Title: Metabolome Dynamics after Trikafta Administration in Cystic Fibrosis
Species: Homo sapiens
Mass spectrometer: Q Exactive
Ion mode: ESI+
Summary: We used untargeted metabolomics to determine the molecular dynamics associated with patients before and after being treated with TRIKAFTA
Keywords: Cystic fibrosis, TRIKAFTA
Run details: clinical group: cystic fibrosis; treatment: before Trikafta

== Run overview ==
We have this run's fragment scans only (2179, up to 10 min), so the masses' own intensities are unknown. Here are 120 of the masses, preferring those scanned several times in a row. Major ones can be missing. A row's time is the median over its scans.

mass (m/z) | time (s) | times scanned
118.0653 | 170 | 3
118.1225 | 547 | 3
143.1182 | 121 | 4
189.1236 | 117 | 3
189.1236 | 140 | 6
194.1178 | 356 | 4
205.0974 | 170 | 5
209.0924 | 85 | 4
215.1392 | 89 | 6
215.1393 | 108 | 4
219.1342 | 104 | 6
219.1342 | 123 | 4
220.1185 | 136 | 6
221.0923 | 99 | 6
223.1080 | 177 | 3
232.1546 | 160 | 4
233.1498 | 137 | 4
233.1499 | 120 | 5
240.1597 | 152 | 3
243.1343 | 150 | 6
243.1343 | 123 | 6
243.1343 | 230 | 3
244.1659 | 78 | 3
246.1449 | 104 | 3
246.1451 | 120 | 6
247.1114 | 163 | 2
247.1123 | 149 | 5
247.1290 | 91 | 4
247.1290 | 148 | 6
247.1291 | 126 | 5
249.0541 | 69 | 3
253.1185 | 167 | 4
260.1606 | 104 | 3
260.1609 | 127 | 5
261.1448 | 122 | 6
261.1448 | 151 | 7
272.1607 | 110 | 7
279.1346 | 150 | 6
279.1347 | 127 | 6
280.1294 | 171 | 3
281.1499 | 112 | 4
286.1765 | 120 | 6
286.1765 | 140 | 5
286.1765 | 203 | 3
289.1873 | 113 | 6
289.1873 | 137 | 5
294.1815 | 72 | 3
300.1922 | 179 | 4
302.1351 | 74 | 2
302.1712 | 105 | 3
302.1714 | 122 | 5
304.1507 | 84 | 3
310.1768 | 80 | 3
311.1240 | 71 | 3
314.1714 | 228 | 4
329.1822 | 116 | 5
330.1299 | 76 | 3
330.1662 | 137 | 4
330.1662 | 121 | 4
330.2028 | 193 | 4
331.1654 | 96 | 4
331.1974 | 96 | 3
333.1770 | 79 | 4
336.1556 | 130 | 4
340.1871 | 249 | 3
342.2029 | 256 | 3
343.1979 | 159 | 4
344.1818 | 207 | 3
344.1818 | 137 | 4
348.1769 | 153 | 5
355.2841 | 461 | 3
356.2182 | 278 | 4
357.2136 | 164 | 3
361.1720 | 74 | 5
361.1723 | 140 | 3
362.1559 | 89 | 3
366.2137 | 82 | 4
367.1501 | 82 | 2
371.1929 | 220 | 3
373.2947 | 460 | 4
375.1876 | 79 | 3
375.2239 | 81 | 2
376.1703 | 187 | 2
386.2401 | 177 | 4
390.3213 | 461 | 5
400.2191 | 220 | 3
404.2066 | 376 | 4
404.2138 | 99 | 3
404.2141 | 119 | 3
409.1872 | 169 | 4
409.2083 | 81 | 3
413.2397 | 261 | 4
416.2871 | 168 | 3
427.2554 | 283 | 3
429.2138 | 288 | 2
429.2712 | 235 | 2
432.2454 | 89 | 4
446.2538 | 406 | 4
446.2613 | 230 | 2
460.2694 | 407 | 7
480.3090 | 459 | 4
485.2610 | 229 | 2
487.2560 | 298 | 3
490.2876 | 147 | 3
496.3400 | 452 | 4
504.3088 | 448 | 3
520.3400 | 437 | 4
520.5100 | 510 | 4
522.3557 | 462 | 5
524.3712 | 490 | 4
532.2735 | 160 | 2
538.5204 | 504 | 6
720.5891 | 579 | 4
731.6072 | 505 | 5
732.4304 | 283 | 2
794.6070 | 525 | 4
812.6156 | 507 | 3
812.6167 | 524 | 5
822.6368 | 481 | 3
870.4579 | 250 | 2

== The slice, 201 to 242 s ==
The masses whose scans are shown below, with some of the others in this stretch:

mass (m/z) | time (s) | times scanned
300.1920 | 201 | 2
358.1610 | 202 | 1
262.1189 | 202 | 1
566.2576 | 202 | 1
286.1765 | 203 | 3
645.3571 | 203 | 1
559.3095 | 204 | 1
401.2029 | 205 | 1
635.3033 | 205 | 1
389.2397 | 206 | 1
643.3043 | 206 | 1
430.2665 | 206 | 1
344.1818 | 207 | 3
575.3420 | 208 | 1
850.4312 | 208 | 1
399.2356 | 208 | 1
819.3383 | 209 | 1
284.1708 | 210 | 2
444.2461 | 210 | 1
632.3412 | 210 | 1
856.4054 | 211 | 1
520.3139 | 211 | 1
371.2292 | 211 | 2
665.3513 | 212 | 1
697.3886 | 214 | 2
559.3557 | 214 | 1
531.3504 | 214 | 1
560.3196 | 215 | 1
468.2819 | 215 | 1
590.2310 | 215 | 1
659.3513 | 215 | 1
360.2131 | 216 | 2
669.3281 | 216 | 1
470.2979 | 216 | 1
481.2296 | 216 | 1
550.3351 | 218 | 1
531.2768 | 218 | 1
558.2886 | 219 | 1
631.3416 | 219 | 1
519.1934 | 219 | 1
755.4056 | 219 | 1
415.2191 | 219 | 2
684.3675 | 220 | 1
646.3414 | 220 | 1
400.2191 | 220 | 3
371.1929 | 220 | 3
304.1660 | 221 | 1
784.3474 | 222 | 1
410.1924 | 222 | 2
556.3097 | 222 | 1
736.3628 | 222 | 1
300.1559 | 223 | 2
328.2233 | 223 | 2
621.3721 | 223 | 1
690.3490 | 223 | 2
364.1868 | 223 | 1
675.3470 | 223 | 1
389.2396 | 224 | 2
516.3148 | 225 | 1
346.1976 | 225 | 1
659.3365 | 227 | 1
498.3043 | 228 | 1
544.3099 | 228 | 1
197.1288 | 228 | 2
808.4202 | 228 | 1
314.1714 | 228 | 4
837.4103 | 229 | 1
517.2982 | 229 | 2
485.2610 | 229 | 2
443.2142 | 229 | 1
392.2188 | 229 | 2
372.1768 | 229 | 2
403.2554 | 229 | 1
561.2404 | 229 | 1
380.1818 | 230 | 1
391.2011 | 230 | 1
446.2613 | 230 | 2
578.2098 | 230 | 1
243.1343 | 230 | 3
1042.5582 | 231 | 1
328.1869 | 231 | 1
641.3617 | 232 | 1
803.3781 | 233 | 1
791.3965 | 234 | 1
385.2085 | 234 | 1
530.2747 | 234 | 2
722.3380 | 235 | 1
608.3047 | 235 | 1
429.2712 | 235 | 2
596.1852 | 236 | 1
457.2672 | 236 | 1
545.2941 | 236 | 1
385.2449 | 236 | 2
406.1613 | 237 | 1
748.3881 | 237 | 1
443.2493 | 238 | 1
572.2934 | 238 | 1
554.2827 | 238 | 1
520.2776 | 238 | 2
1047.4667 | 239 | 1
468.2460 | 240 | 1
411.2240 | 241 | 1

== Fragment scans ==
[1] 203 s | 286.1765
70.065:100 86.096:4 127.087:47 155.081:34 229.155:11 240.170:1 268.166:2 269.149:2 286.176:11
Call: Ion formula C13H24N3O4+; adduct and structure open. (p = 1.00).
Peak assignments:
  286.176 C13H24N3O4+ precursor
  229.155 C11H21N2O3+
  155.081 C7H11N2O2+
  127.087 C6H11N2O+
  86.096 C5H12N+
  70.065 C4H8N+

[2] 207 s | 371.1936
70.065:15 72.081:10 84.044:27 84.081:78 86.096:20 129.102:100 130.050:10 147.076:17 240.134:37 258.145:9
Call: Best ion formula, uncertain: C16H27N4O6+. (p = 0.54).
Peak assignments:
  258.145 C11H20N3O4+
  240.134 C11H18N3O3+
  147.076 C5H11N2O3+
  130.050 C5H8NO3+
  129.102 C6H13N2O+
  86.096 C5H12N+
  84.081 C5H10N+
  84.044 C4H6NO+
  72.081 C4H10N+
  70.065 C4H8N+

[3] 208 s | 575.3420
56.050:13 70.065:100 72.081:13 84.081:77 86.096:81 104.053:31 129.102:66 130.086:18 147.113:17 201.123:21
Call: Low-mass fragments fit 147.113 C6H15N2O2+, 130.086 C6H12NO2+, 129.102 C6H13N2O+, 86.096 C5H12N+, 84.081 C5H10N+, 72.081 C4H10N+, 70.065 C4H8N+, 56.050 C3H6N+. Often a marker: 86.096 (leucine or isoleucine immonium), 84.081 (lysine or pipecolate immonium), 70.065 (proline immonium); isomers are possible. No formula scored well. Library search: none.

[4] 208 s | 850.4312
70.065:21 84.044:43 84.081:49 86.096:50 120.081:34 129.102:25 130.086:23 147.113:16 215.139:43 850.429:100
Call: Low-mass fragments fit 147.113 C6H15N2O2+, 130.086 C6H12NO2+, 129.102 C6H13N2O+, 120.081 C8H10N+, 86.096 C5H12N+, 84.081 C5H10N+, 84.044 C4H6NO+, 70.065 C4H8N+. Often a marker: 120.081 (phenylalanine immonium), 86.096 (leucine or isoleucine immonium), 84.081 (lysine or pipecolate immonium); isomers are possible. No formula scored well. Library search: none.

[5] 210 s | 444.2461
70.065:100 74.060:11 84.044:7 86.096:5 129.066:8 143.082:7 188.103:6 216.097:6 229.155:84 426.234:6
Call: Ion C19H34N5O7+, likely [M+H]+ of C19H33N5O7; structure open. (p = 1.00).
Peak assignments:
  426.234 C19H32N5O6+
  229.155 C11H21N2O3+
  216.097 C8H14N3O4+
  188.103 C7H14N3O3+
  143.082 C6H11N2O2+
  129.066 C5H9N2O2+
  86.096 C5H12N+
  84.044 C4H6NO+
  74.060 C3H8NO+
  70.065 C4H8N+

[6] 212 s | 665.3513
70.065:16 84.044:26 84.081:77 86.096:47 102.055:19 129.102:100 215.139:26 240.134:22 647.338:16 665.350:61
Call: Ion C31H49N6O10+, likely [M+H]+ of C31H48N6O10; structure open. (p = 1.00). Class: Carboxylic acids and derivatives.
Peak assignments:
  665.350 C31H49N6O10+ precursor
  647.338 C31H47N6O9+
  240.134 C11H18N3O3+
  215.139 C10H19N2O3+
  129.102 C6H13N2O+
  102.055 C4H8NO2+
  86.096 C5H12N+
  84.081 C5H10N+
  84.044 C4H6NO+
  70.065 C4H8N+
Structure candidates for C31H48N6O10 [M+H]+, most likely first:
  CCC(C)C(NC(=O)C(N)CCC(=O)O)C(=O)NC(CCC(=O)O)C(=O)NC(CCCCN)C(=O)NC(Cc1ccccc1)C(=O)O (in silico) 0.21
  something else 0.79

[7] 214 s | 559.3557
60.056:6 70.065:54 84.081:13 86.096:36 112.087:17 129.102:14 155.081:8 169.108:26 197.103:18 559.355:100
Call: Ion C24H47N8O7+, likely [M+H]+ of C24H46N8O7; structure open. (p = 0.96).
Peak assignments:
  559.355 C24H47N8O7+ precursor
  197.103 C8H13N4O2+
  169.108 C7H13N4O+
  155.081 C7H11N2O2+
  129.102 C6H13N2O+
  112.087 C5H10N3+
  86.096 C5H12N+
  84.081 C5H10N+
  70.065 C4H8N+
Structure candidates for C24H46N8O7 [M+H]+, most likely first:
  CC(C)CC(NC(=O)CNC(=O)C(N)CCCNC(=N)N)C(=O)NC(CC(C)C)C(=O)NC(C(=O)O)C(C)O (in silico) 0.06
  CCC(C)C(NC(=O)CNC(=O)C(N)CCCNC(=N)N)C(=O)NC(C(=O)NC(C(=O)O)C(C)O)C(C)CC (in silico) 0.04
  something else 0.90

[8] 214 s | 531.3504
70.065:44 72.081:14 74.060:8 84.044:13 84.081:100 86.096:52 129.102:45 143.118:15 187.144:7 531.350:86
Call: Ion C24H47N6O7+, likely [M+H]+ of C24H46N6O7; structure open. (p = 0.94).
Peak assignments:
  531.350 C24H47N6O7+ precursor
  187.144 C9H19N2O2+
  143.118 C7H15N2O+
  129.102 C6H13N2O+
  86.096 C5H12N+
  84.081 C5H10N+
  84.044 C4H6NO+
  74.060 C3H8NO+
  72.081 C4H10N+
  70.065 C4H8N+
Structure candidates for C24H46N6O7 [M+H]+, most likely first:
  CC(C)CC(NC(=O)CNC(=O)C(NC(=O)C(CC(C)C)NC(=O)C(N)CCCCN)C(C)O)C(=O)O (in silico) 0.07
  CCC(C)C(NC(=O)CNC(=O)C(NC(=O)C(CC(C)C)NC(=O)C(N)CCCCN)C(C)O)C(=O)O (in silico) 0.03
  something else 0.90

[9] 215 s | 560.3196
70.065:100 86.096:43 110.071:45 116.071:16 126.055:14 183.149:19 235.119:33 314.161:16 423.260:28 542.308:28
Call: Ion C27H42N7O6+, likely [M+H]+ of C27H41N7O6; structure open. (p = 0.99). Class: Polypeptides.
Peak assignments:
  542.308 C27H40N7O5+
  423.260 C21H35N4O5+
  183.149 C10H19N2O+
  126.055 C6H8NO2+
  116.071 C5H10NO2+
  110.071 C5H8N3+
  86.096 C5H12N+
  70.065 C4H8N+

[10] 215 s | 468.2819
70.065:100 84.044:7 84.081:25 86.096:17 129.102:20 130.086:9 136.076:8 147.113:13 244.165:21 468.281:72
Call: Ion C22H38N5O6+, likely [M+H]+ of C22H37N5O6; structure open. (p = 0.98). Class: Polypeptides.
Peak assignments:
  468.281 C22H38N5O6+ precursor
  244.165 C11H22N3O3+
  147.113 C6H15N2O2+
  136.076 C8H10NO+
  130.086 C6H12NO2+
  129.102 C6H13N2O+
  86.096 C5H12N+
  84.081 C5H10N+
  84.044 C4H6NO+
  70.065 C4H8N+
Structure candidates for C22H37N5O6 [M+H]+, most likely first:
  CC(C)CC(NC(=O)C1CCC(=O)N1)C(=O)N1CCCC1C(=O)NC(CCCCN)C(=O)O (in silico) 0.12
  CCC(C)C(NC(=O)C1CCC(=O)N1)C(=O)N1CCCC1C(=O)NC(CCCCN)C(=O)O (in silico) 0.06
  something else 0.82

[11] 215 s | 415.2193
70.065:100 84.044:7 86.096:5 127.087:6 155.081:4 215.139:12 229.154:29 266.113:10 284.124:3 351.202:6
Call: Ion C18H31N4O7+, likely [M+H]+ of C18H30N4O7; structure open. (p = 1.00). Class: Polypeptides.
Peak assignments:
  351.202 C17H27N4O4+
  266.113 C12H16N3O4+
  229.154 C11H21N2O3+
  215.139 C10H19N2O3+
  127.087 C6H11N2O+
  86.096 C5H12N+
  84.044 C4H6NO+
  70.065 C4H8N+
Structure candidates for C18H30N4O7 [M+H]+, most likely first:
  CCC(C)C(NC(=O)C1CCCN1C(=O)CNC(=O)C(N)CCC(=O)O)C(=O)O (in silico) 0.06
  CC(C)CC(NC(=O)C1CCCN1C(=O)CNC(=O)C(N)CCC(=O)O)C(=O)O (in silico) 0.04
  something else 0.90

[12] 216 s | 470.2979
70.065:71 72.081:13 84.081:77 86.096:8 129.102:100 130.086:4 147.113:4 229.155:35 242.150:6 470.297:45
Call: Ion C22H40N5O6+, likely [M+H]+ of C22H39N5O6; structure open. (p = 0.97).
Peak assignments:
  470.297 C22H40N5O6+ precursor
  242.150 C11H20N3O3+
  229.155 C11H21N2O3+
  147.113 C6H15N2O2+
  130.086 C6H12NO2+
  129.102 C6H13N2O+
  86.096 C5H12N+
  84.081 C5H10N+
  72.081 C4H10N+
  70.065 C4H8N+

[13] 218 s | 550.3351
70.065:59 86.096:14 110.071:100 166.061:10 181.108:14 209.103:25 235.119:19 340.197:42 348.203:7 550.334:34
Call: Ion C26H44N7O6+, likely [M+H]+ of C26H43N7O6; structure open. (p = 0.99). Class: Polypeptides.
Peak assignments:
  550.334 C26H44N7O6+ precursor
  348.203 C17H26N5O3+
  340.197 C15H26N5O4+
  235.119 C11H15N4O2+
  209.103 C9H13N4O2+
  181.108 C8H13N4O+
  166.061 C7H8N3O2+
  110.071 C5H8N3+
  86.096 C5H12N+
  70.065 C4H8N+

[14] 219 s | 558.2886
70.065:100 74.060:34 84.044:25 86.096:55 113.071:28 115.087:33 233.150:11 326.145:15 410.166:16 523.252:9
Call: Ion C23H40N7O9+, likely [M+H]+ of C23H39N7O9; structure open. (p = 0.93).
Peak assignments:
  523.252 C23H35N6O8+
  410.166 C17H24N5O7+
  233.150 C10H21N2O4+
  115.087 C5H11N2O+
  113.071 C5H9N2O+
  86.096 C5H12N+
  84.044 C4H6NO+
  74.060 C3H8NO+
  70.065 C4H8N+

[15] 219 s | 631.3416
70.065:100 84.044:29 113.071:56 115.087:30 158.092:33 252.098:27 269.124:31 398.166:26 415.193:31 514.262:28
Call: Ion C26H47N8O10+, likely [M+H]+ of C26H46N8O10; structure open. (p = 0.92). Class: Carboxylic acids and derivatives.
Peak assignments:
  514.262 C21H36N7O8+
  415.193 C16H27N6O7+
  398.166 C16H24N5O7+
  252.098 C11H14N3O4+
  158.092 C6H12N3O2+
  115.087 C5H11N2O+
  113.071 C5H9N2O+
  84.044 C4H6NO+
  70.065 C4H8N+
Structure candidates for C26H46N8O10 [M+H]+, most likely first:
  CC(=O)NC(CO)C(=O)NC(CCCNC(N)=O)C(=O)NC(CCC(N)=O)C(=O)NC(C(=O)NC(C(=O)O)C(C)C)C(C)C (in silico) 0.17
  something else 0.83

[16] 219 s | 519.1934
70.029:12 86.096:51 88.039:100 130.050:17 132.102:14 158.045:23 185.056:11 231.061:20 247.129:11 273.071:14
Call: Ion C20H31N4O12+, likely [M+H]+ of C20H30N4O12; structure open. (p = 1.00). Class: Carboxylic acids and derivatives.
Peak assignments:
  273.071 C10H13N2O7+
  247.129 C10H19N2O5+
  231.061 C8H11N2O6+
  185.056 C7H9N2O4+
  158.045 C6H8NO4+
  132.102 C6H14NO2+
  130.050 C5H8NO3+
  88.039 C3H6NO2+
  86.096 C5H12N+
  70.029 C3H4NO+
Structure candidates for C20H30N4O12 [M+H]+, most likely first:
  CCC(C)C(NC(=O)C(CC(=O)O)NC(=O)C(CC(=O)O)NC(=O)C(CC(=O)O)NC(C)=O)C(=O)O (in silico) 0.15
  something else 0.85

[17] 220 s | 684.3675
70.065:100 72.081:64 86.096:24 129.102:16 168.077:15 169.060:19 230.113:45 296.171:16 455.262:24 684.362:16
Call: Ion C29H50N9O10+, likely [M+H]+ of C29H49N9O10; structure open. (p = 0.98). Class: Polypeptides.
Peak assignments:
  684.362 C29H50N9O10+ precursor
  230.113 C9H16N3O4+
  169.060 C7H9N2O3+
  168.077 C7H10N3O2+
  129.102 C6H13N2O+
  86.096 C5H12N+
  72.081 C4H10N+
  70.065 C4H8N+

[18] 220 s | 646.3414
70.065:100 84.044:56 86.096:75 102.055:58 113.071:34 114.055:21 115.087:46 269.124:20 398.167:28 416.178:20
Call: Ion C27H48N7O11+, likely [M+H]+ of C27H47N7O11; structure open. (p = 0.96). Class: Carboxylic acids and derivatives.
Peak assignments:
  416.178 C16H26N5O8+
  115.087 C5H11N2O+
  114.055 C5H8NO2+
  113.071 C5H9N2O+
  102.055 C4H8NO2+
  86.096 C5H12N+
  84.044 C4H6NO+
  70.065 C4H8N+

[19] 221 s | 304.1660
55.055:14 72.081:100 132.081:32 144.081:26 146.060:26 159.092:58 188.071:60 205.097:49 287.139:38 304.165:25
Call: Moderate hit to Val-trp, c1cccc2[nH]cc(CC(NC(=O)C(N)C(C)C)C(=O)O)c12; C16H21N3O3 as [M+H]+. The formula is firmer than the structure. Class: Organic acids and derivatives / Carboxylic acids and derivatives.
Peak assignments:
  304.165 C16H22N3O3+ precursor
  287.139 C16H19N2O3+
  205.097 C11H13N2O2+
  188.071 C11H10NO2+
  159.092 C10H11N2+
  146.060 C9H8NO+
  144.081 C10H10N+
  132.081 C9H10N+
  72.081 C4H10N+
  55.055 C4H7+

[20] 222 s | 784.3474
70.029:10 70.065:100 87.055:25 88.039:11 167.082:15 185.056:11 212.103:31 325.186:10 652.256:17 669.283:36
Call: Low-mass fragments fit 167.082 C8H11N2O2+, 88.039 C3H6NO2+, 87.055 C3H7N2O+, 70.065 C4H8N+, 70.029 C3H4NO+. Often a marker: 70.065 (proline immonium); isomers are possible. No formula scored well. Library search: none.

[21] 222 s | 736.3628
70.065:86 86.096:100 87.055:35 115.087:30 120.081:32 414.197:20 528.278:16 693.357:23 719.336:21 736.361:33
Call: Ion C32H50N9O11+, likely [M+H]+ of C32H49N9O11; structure open. (p = 0.97).
Peak assignments:
  736.361 C32H50N9O11+ precursor
  719.336 C32H47N8O11+
  693.357 C31H49N8O10+
  528.278 C22H38N7O8+
  120.081 C8H10N+
  115.087 C5H11N2O+
  87.055 C3H7N2O+
  86.096 C5H12N+
  70.065 C4H8N+

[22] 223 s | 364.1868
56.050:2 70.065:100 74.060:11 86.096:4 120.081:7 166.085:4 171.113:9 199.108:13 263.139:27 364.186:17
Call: [M+H]+ of C18H25N3O5; probably Pro-Thr-Phe, CC(O)C(NC(=O)C1CCCN1)C(=O)NC(Cc1ccccc1)C(=O)O or a near isomer. (p = 0.71).
Peak assignments:
  364.186 C18H26N3O5+ precursor
  263.139 C14H19N2O3+
  199.108 C9H15N2O3+
  171.113 C8H15N2O2+
  120.081 C8H10N+
  74.060 C3H8NO+
  70.065 C4H8N+

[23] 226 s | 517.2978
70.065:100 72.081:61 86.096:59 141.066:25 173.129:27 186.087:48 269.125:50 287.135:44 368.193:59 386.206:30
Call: Ion C22H41N6O8+, likely [M+H]+ of C22H40N6O8; structure open. (p = 0.97). Class: Carboxylic acids and derivatives.
Peak assignments:
  368.193 C16H26N5O5+
  287.135 C11H19N4O5+
  269.125 C11H17N4O4+
  186.087 C7H12N3O3+
  173.129 C8H17N2O2+
  141.066 C6H9N2O2+
  86.096 C5H12N+
  72.081 C4H10N+
  70.065 C4H8N+

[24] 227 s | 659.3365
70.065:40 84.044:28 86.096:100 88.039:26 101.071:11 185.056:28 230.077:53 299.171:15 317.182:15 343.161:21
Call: Ion C27H47N8O11+, likely [M+H]+ of C27H46N8O11; structure open. (p = 0.99). Class: Polypeptides.
Peak assignments:
  230.077 C8H12N3O5+
  185.056 C7H9N2O4+
  101.071 C4H9N2O+
  88.039 C3H6NO2+
  86.096 C5H12N+
  84.044 C4H6NO+
  70.065 C4H8N+

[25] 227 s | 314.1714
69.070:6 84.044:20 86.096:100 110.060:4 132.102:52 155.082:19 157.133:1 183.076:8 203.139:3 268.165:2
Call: Ion C14H24N3O5+, likely [M+H]+ of C14H23N3O5; structure open. (p = 0.85).
Peak assignments:
  183.076 C8H11N2O3+
  155.082 C7H11N2O2+
  132.102 C6H14NO2+
  86.096 C5H12N+
  84.044 C4H6NO+
  69.070 C5H9+
Structure candidates for C14H23N3O5 [M+H]+, most likely first:
  CCC(C)C(NC(=O)C(C)NC(=O)C1CCC(=O)N1)C(=O)O (in silico) 0.08
  CC(C)CC(NC(=O)C(C)NC(=O)C1CCC(=O)N1)C(=O)O (in silico) 0.03
  something else 0.89

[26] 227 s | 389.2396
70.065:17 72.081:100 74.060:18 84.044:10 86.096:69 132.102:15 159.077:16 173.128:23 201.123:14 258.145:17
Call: Ion C17H33N4O6+, likely [M+H]+ of C17H32N4O6; structure open. (p = 0.98).
Peak assignments:
  258.145 C11H20N3O4+
  201.123 C9H17N2O3+
  173.128 C8H17N2O2+
  159.077 C6H11N2O3+
  132.102 C6H14NO2+
  86.096 C5H12N+
  84.044 C4H6NO+
  74.060 C3H8NO+
  72.081 C4H10N+
  70.065 C4H8N+

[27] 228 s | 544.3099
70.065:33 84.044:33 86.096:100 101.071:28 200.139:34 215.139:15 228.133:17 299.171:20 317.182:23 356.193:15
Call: Low-mass fragments fit 101.071 C4H9N2O+, 86.096 C5H12N+, 84.044 C4H6NO+, 70.065 C4H8N+. Often a marker: 86.096 (leucine or isoleucine immonium), 84.044 (glutamate or glutamine fragment), 70.065 (proline immonium); isomers are possible. No formula scored well. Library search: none.

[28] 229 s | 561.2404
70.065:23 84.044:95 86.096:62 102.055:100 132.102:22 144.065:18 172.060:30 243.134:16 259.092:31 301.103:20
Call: Ion C23H37N4O12+, likely [M+H]+ of C23H36N4O12; structure open. (p = 0.99). Class: Polypeptides.
Peak assignments:
  301.103 C12H17N2O7+
  259.092 C10H15N2O6+
  243.134 C11H19N2O4+
  172.060 C7H10NO4+
  144.065 C6H10NO3+
  132.102 C6H14NO2+
  102.055 C4H8NO2+
  86.096 C5H12N+
  84.044 C4H6NO+
  70.065 C4H8N+
Structure candidates for C23H36N4O12 [M+H]+, most likely first:
  CCC(C)C(NC(=O)C(CCC(=O)O)NC(=O)C(CCC(=O)O)NC(=O)C(CCC(=O)O)NC(C)=O)C(=O)O (in silico) 0.17
  something else 0.83

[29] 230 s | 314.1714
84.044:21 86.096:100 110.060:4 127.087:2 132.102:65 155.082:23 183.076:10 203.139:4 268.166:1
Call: Ion C14H24N3O5+, likely [M+H]+ of C14H23N3O5; structure open. (p = 0.85).
Peak assignments:
  183.076 C8H11N2O3+
  155.082 C7H11N2O2+
  132.102 C6H14NO2+
  110.060 C6H8NO+
  86.096 C5H12N+
  84.044 C4H6NO+
Structure candidates for C14H23N3O5 [M+H]+, most likely first:
  CCC(C)C(NC(=O)C(C)NC(=O)C1CCC(=O)N1)C(=O)O (in silico) 0.08
  CC(C)CC(NC(=O)C(C)NC(=O)C1CCC(=O)N1)C(=O)O (in silico) 0.03
  something else 0.89

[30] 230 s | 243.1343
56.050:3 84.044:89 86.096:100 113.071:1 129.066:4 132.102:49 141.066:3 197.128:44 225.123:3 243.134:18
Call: Ion formula C11H19N2O4+; adduct and structure open. (p = 1.00). Class: Carboxylic acids and derivatives.
Peak assignments:
  243.134 C11H19N2O4+ precursor
  197.128 C10H17N2O2+
  132.102 C6H14NO2+
  86.096 C5H12N+
  84.044 C4H6NO+

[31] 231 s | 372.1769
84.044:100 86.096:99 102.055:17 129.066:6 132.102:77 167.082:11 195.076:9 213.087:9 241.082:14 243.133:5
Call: Ion formula C16H26N3O7+; adduct and structure open. (p = 1.00). Class: Carboxylic acids and derivatives.
Peak assignments:
  243.133 C11H19N2O4+
  241.082 C10H13N2O5+
  213.087 C9H13N2O4+
  195.076 C9H11N2O3+
  167.082 C8H11N2O2+
  132.102 C6H14NO2+
  129.066 C5H9N2O2+
  102.055 C4H8NO2+
  86.096 C5H12N+
  84.044 C4H6NO+
Structure candidates for C16H27N3O8 [M+H-H2O]+, most likely first:
  Glu-Glu-Leu, CC(C)CC(NC(=O)C(CCC(=O)O)NC(=O)C(N)CCC(=O)O)C(=O)O 0.10
  Glu-Glu-Ile, CCC(C)C(NC(=O)C(CCC(=O)O)NC(=O)C(N)CCC(=O)O)C(=O)O 0.04
  something else 0.86

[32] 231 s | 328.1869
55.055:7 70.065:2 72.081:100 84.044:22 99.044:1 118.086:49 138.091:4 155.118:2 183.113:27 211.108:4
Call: Ion C15H26N3O5+, likely [M+H]+ of C15H25N3O5; structure open. (p = 0.93).
Peak assignments:
  211.108 C10H15N2O3+
  183.113 C9H15N2O2+
  138.091 C8H12NO+
  118.086 C5H12NO2+
  84.044 C4H6NO+
  72.081 C4H10N+
  55.055 C4H7+
Structure candidates, most likely first:
  CC(C)C(NC(=O)C(NC(=O)C1CCC(=O)N1)C(C)C)C(=O)O as [M+H]+ (in silico) 0.19
  Glu-Val-Val, CC(C)C(NC(=O)C(NC(=O)C(N)CCC(=O)O)C(C)C)C(=O)O as [M+H-H2O]+ 0.11
  something else 0.70

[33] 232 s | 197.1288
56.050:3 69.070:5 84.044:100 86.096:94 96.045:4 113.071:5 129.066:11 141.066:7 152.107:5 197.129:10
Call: Ion formula C10H17N2O2+; adduct and structure open. (p = 0.93). Class: Carboxylic acids and derivatives.
Peak assignments:
  197.129 C10H17N2O2+ precursor
  152.107 C9H14NO+
  141.066 C6H9N2O2+
  129.066 C5H9N2O2+
  113.071 C5H9N2O+
  86.096 C5H12N+
  84.044 C4H6NO+
  69.070 C5H9+

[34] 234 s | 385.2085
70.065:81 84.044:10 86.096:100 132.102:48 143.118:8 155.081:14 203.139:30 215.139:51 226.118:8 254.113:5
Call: Best ion formula, uncertain: C17H29N4O6+. This ion alone may not settle the call. (p = 0.88).
Peak assignments:
  254.113 C11H16N3O4+
  226.118 C10H16N3O3+
  215.139 C10H19N2O3+
  203.139 C9H19N2O3+
  155.081 C7H11N2O2+
  143.118 C7H15N2O+
  132.102 C6H14NO2+
  86.096 C5H12N+
  84.044 C4H6NO+
  70.065 C4H8N+

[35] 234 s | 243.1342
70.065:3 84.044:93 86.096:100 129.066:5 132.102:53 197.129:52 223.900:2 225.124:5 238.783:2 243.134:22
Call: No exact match. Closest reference: Pyroglutamylvaline, CC(C)C(NC(=O)C1CCC(=O)N1)C(=O)O ([M+H]+ 229.1183), shifted by +14.0157 (+CH2). Formula C11H18N2O4, [M+H]+. Likely change: one more CH2 (methylated form or homolog). The link is tentative.
Peak assignments:
  243.134 C11H19N2O4+ precursor
  225.124 C11H17N2O3+
  197.129 C10H17N2O2+
  132.102 C6H14NO2+
  129.066 C5H9N2O2+
  86.096 C5H12N+
  84.044 C4H6NO+
  70.065 C4H8N+

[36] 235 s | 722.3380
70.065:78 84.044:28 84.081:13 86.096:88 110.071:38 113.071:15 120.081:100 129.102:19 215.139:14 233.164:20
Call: Ion C32H48N7O12+, likely [M+H]+ of C32H47N7O12; structure open. (p = 0.79).
Peak assignments:
  233.164 C14H21N2O+
  215.139 C10H19N2O3+
  129.102 C6H13N2O+
  120.081 C8H10N+
  113.071 C5H9N2O+
  110.071 C5H8N3+
  86.096 C5H12N+
  84.081 C5H10N+
  84.044 C4H6NO+
  70.065 C4H8N+

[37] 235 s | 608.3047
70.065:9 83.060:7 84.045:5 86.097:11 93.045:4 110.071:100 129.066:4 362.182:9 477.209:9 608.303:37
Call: Best ion formula, uncertain: C27H42N7O9+. (p = 0.53).
Peak assignments:
  608.303 C27H42N7O9+ precursor
  477.209 C21H29N6O7+
  110.071 C5H8N3+
  93.045 C5H5N2+
  86.097 C5H12N+
  84.045 C4H6NO+
  83.060 C4H7N2+
  70.065 C4H8N+

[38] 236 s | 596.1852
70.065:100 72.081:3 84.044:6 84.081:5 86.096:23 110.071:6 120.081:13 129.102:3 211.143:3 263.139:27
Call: Best ion formula, uncertain: C25H34N5O8S2+. (p = 0.53).
Peak assignments:
  263.139 C14H19N2O3+
  120.081 C8H10N+
  110.071 C5H8N3+
  86.096 C5H12N+
  84.081 C5H10N+
  84.044 C4H6NO+
  70.065 C4H8N+

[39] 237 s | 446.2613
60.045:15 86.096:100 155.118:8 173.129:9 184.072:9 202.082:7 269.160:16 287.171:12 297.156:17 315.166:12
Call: Ion C19H36N5O7+, likely [M+H]+ of C19H35N5O7; structure open. (p = 0.92). Class: Polypeptides.
Peak assignments:
  315.166 C13H23N4O5+
  297.156 C13H21N4O4+
  287.171 C12H23N4O4+
  202.082 C7H12N3O4+
  184.072 C7H10N3O3+
  173.129 C8H17N2O2+
  155.118 C8H15N2O+
  86.096 C5H12N+
  60.045 C2H6NO+

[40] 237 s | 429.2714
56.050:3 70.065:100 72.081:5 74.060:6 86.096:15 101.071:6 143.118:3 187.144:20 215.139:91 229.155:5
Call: Ion formula C20H37N4O6+; adduct and structure open. (p = 1.00).
Peak assignments:
  229.155 C11H21N2O3+
  215.139 C10H19N2O3+
  187.144 C9H19N2O2+
  101.071 C4H9N2O+
  86.096 C5H12N+
  74.060 C3H8NO+
  72.081 C4H10N+
  70.065 C4H8N+

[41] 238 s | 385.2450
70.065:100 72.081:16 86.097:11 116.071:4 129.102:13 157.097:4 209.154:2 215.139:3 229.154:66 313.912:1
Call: Ion C18H33N4O5+, likely [M+H]+ of C18H32N4O5; structure open. (p = 0.99). Class: Polypeptides.
Peak assignments:
  229.154 C11H21N2O3+
  157.097 C7H13N2O2+
  129.102 C6H13N2O+
  116.071 C5H10NO2+
  86.097 C5H12N+
  72.081 C4H10N+
  70.065 C4H8N+
Structure candidates for C18H32N4O5 [M+H]+, most likely first:
  CC(C)CC(NC(=O)C1CCCN1C(=O)CNC(=O)C(N)C(C)C)C(=O)O (in silico) 0.04
  CCC(C)C(NC(=O)C1CCCN1C(=O)CNC(=O)C(N)C(C)C)C(=O)O (in silico) 0.04
  CCC(C)C(NC(=O)C1CCCN1C(=O)C(NC(=O)CN)C(C)C)C(=O)O (in silico) 0.03
  something else 0.89

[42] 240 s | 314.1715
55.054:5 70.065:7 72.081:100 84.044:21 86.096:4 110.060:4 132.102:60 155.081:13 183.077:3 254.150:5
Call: Ion formula C14H24N3O5+; adduct and structure open. (p = 0.99).
Peak assignments:
  254.150 C12H20N3O3+
  155.081 C7H11N2O2+
  132.102 C6H14NO2+
  110.060 C6H8NO+
  86.096 C5H12N+
  84.044 C4H6NO+
  72.081 C4H10N+
  70.065 C4H8N+
  55.054 C4H7+

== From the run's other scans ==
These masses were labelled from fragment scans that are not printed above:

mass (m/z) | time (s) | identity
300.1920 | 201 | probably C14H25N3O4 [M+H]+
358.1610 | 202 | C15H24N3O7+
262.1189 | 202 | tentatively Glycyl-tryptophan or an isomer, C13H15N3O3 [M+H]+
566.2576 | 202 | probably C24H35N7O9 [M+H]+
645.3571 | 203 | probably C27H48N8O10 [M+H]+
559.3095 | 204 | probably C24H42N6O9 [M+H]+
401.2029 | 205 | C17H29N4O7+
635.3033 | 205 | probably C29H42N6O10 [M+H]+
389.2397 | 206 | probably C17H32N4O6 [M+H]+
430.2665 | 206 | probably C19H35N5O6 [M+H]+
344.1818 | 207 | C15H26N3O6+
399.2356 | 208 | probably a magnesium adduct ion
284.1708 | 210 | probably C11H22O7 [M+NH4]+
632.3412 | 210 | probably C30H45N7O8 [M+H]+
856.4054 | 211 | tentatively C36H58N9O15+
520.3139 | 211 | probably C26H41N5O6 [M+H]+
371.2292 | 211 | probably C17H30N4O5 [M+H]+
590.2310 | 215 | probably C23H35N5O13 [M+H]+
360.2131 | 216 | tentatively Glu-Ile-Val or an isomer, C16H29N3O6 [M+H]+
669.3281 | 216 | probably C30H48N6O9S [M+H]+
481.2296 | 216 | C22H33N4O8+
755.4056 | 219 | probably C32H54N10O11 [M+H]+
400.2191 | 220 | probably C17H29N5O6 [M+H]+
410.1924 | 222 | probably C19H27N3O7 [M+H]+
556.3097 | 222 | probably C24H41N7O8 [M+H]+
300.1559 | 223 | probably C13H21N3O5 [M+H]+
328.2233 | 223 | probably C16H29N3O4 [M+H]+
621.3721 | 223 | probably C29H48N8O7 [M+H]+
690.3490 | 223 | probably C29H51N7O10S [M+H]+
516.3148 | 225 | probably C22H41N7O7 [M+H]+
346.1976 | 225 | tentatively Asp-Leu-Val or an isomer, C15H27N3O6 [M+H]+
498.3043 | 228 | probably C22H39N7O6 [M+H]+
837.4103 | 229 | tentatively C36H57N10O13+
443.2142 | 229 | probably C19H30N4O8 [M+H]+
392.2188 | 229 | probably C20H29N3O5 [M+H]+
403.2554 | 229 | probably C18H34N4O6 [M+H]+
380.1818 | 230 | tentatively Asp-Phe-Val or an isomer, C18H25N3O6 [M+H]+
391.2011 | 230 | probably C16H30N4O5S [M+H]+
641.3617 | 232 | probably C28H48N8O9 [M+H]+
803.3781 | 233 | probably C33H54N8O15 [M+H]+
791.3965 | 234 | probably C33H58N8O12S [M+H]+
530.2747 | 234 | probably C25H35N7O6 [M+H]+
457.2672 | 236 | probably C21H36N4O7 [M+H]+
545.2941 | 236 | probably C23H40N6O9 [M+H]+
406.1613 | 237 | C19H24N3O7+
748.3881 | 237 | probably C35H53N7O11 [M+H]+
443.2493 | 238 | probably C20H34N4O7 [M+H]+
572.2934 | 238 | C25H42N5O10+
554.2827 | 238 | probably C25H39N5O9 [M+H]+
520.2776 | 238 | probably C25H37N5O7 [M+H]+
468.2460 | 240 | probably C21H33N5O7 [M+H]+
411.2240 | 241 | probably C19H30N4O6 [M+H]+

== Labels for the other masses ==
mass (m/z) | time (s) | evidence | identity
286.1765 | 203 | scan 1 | C13H24N3O4+
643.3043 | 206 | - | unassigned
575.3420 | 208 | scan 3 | unassigned
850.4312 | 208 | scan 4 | unassigned
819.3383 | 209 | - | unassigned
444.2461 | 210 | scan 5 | probably C19H33N5O7 [M+H]+
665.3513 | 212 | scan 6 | probably C31H48N6O10 [M+H]+
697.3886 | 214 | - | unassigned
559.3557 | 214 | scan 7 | probably C24H46N8O7 [M+H]+
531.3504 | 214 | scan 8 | probably C24H46N6O7 [M+H]+
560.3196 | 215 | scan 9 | probably C27H41N7O6 [M+H]+
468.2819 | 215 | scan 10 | probably C22H37N5O6 [M+H]+
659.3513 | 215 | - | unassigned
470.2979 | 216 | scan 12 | probably C22H39N5O6 [M+H]+
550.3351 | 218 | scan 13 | probably C26H43N7O6 [M+H]+
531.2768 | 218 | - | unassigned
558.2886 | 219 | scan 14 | probably C23H39N7O9 [M+H]+
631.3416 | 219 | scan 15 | probably C26H46N8O10 [M+H]+
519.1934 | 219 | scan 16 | probably C20H30N4O12 [M+H]+
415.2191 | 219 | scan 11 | probably C18H30N4O7 [M+H]+
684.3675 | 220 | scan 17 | probably C29H49N9O10 [M+H]+
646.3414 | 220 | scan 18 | probably C27H47N7O11 [M+H]+
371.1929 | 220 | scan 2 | tentatively C16H27N4O6+
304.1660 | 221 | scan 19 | tentatively Val-trp or an isomer, C16H21N3O3 [M+H]+
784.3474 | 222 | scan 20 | unassigned
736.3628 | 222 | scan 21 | probably C32H49N9O11 [M+H]+
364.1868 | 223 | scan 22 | likely Pro-Thr-Phe or an isomer, C18H25N3O5 [M+H]+
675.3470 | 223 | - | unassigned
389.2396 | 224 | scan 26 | probably C17H32N4O6 [M+H]+
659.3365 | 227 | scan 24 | probably C27H46N8O11 [M+H]+
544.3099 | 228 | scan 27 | unassigned
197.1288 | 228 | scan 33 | C10H17N2O2+
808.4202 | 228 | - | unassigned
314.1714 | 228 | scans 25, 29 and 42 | probably C14H23N3O5 [M+H]+
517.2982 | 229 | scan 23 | probably C22H40N6O8 [M+H]+
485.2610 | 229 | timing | probably [2M+H]+ of the molecule that gives 243.1343 (C11H18N2O4)
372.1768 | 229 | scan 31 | C16H26N3O7+
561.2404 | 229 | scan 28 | probably C23H36N4O12 [M+H]+
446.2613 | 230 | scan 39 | probably C19H35N5O7 [M+H]+
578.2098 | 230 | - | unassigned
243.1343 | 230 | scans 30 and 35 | probably C11H18N2O4 [M+H]+
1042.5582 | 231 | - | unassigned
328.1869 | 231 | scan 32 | probably C15H25N3O5 [M+H]+
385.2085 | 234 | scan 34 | tentatively C17H29N4O6+
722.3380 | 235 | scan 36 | probably C32H47N7O12 [M+H]+
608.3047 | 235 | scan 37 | tentatively C27H42N7O9+
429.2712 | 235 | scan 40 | C20H37N4O6+
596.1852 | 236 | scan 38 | tentatively C25H34N5O8S2+
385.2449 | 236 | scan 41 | probably C18H32N4O5 [M+H]+
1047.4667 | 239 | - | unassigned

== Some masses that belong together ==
- At 230 s, 2 masses probably come from one molecule, C11H18N2O4: 243.1343 [M+H]+ and 485.2610 [2M+H]+.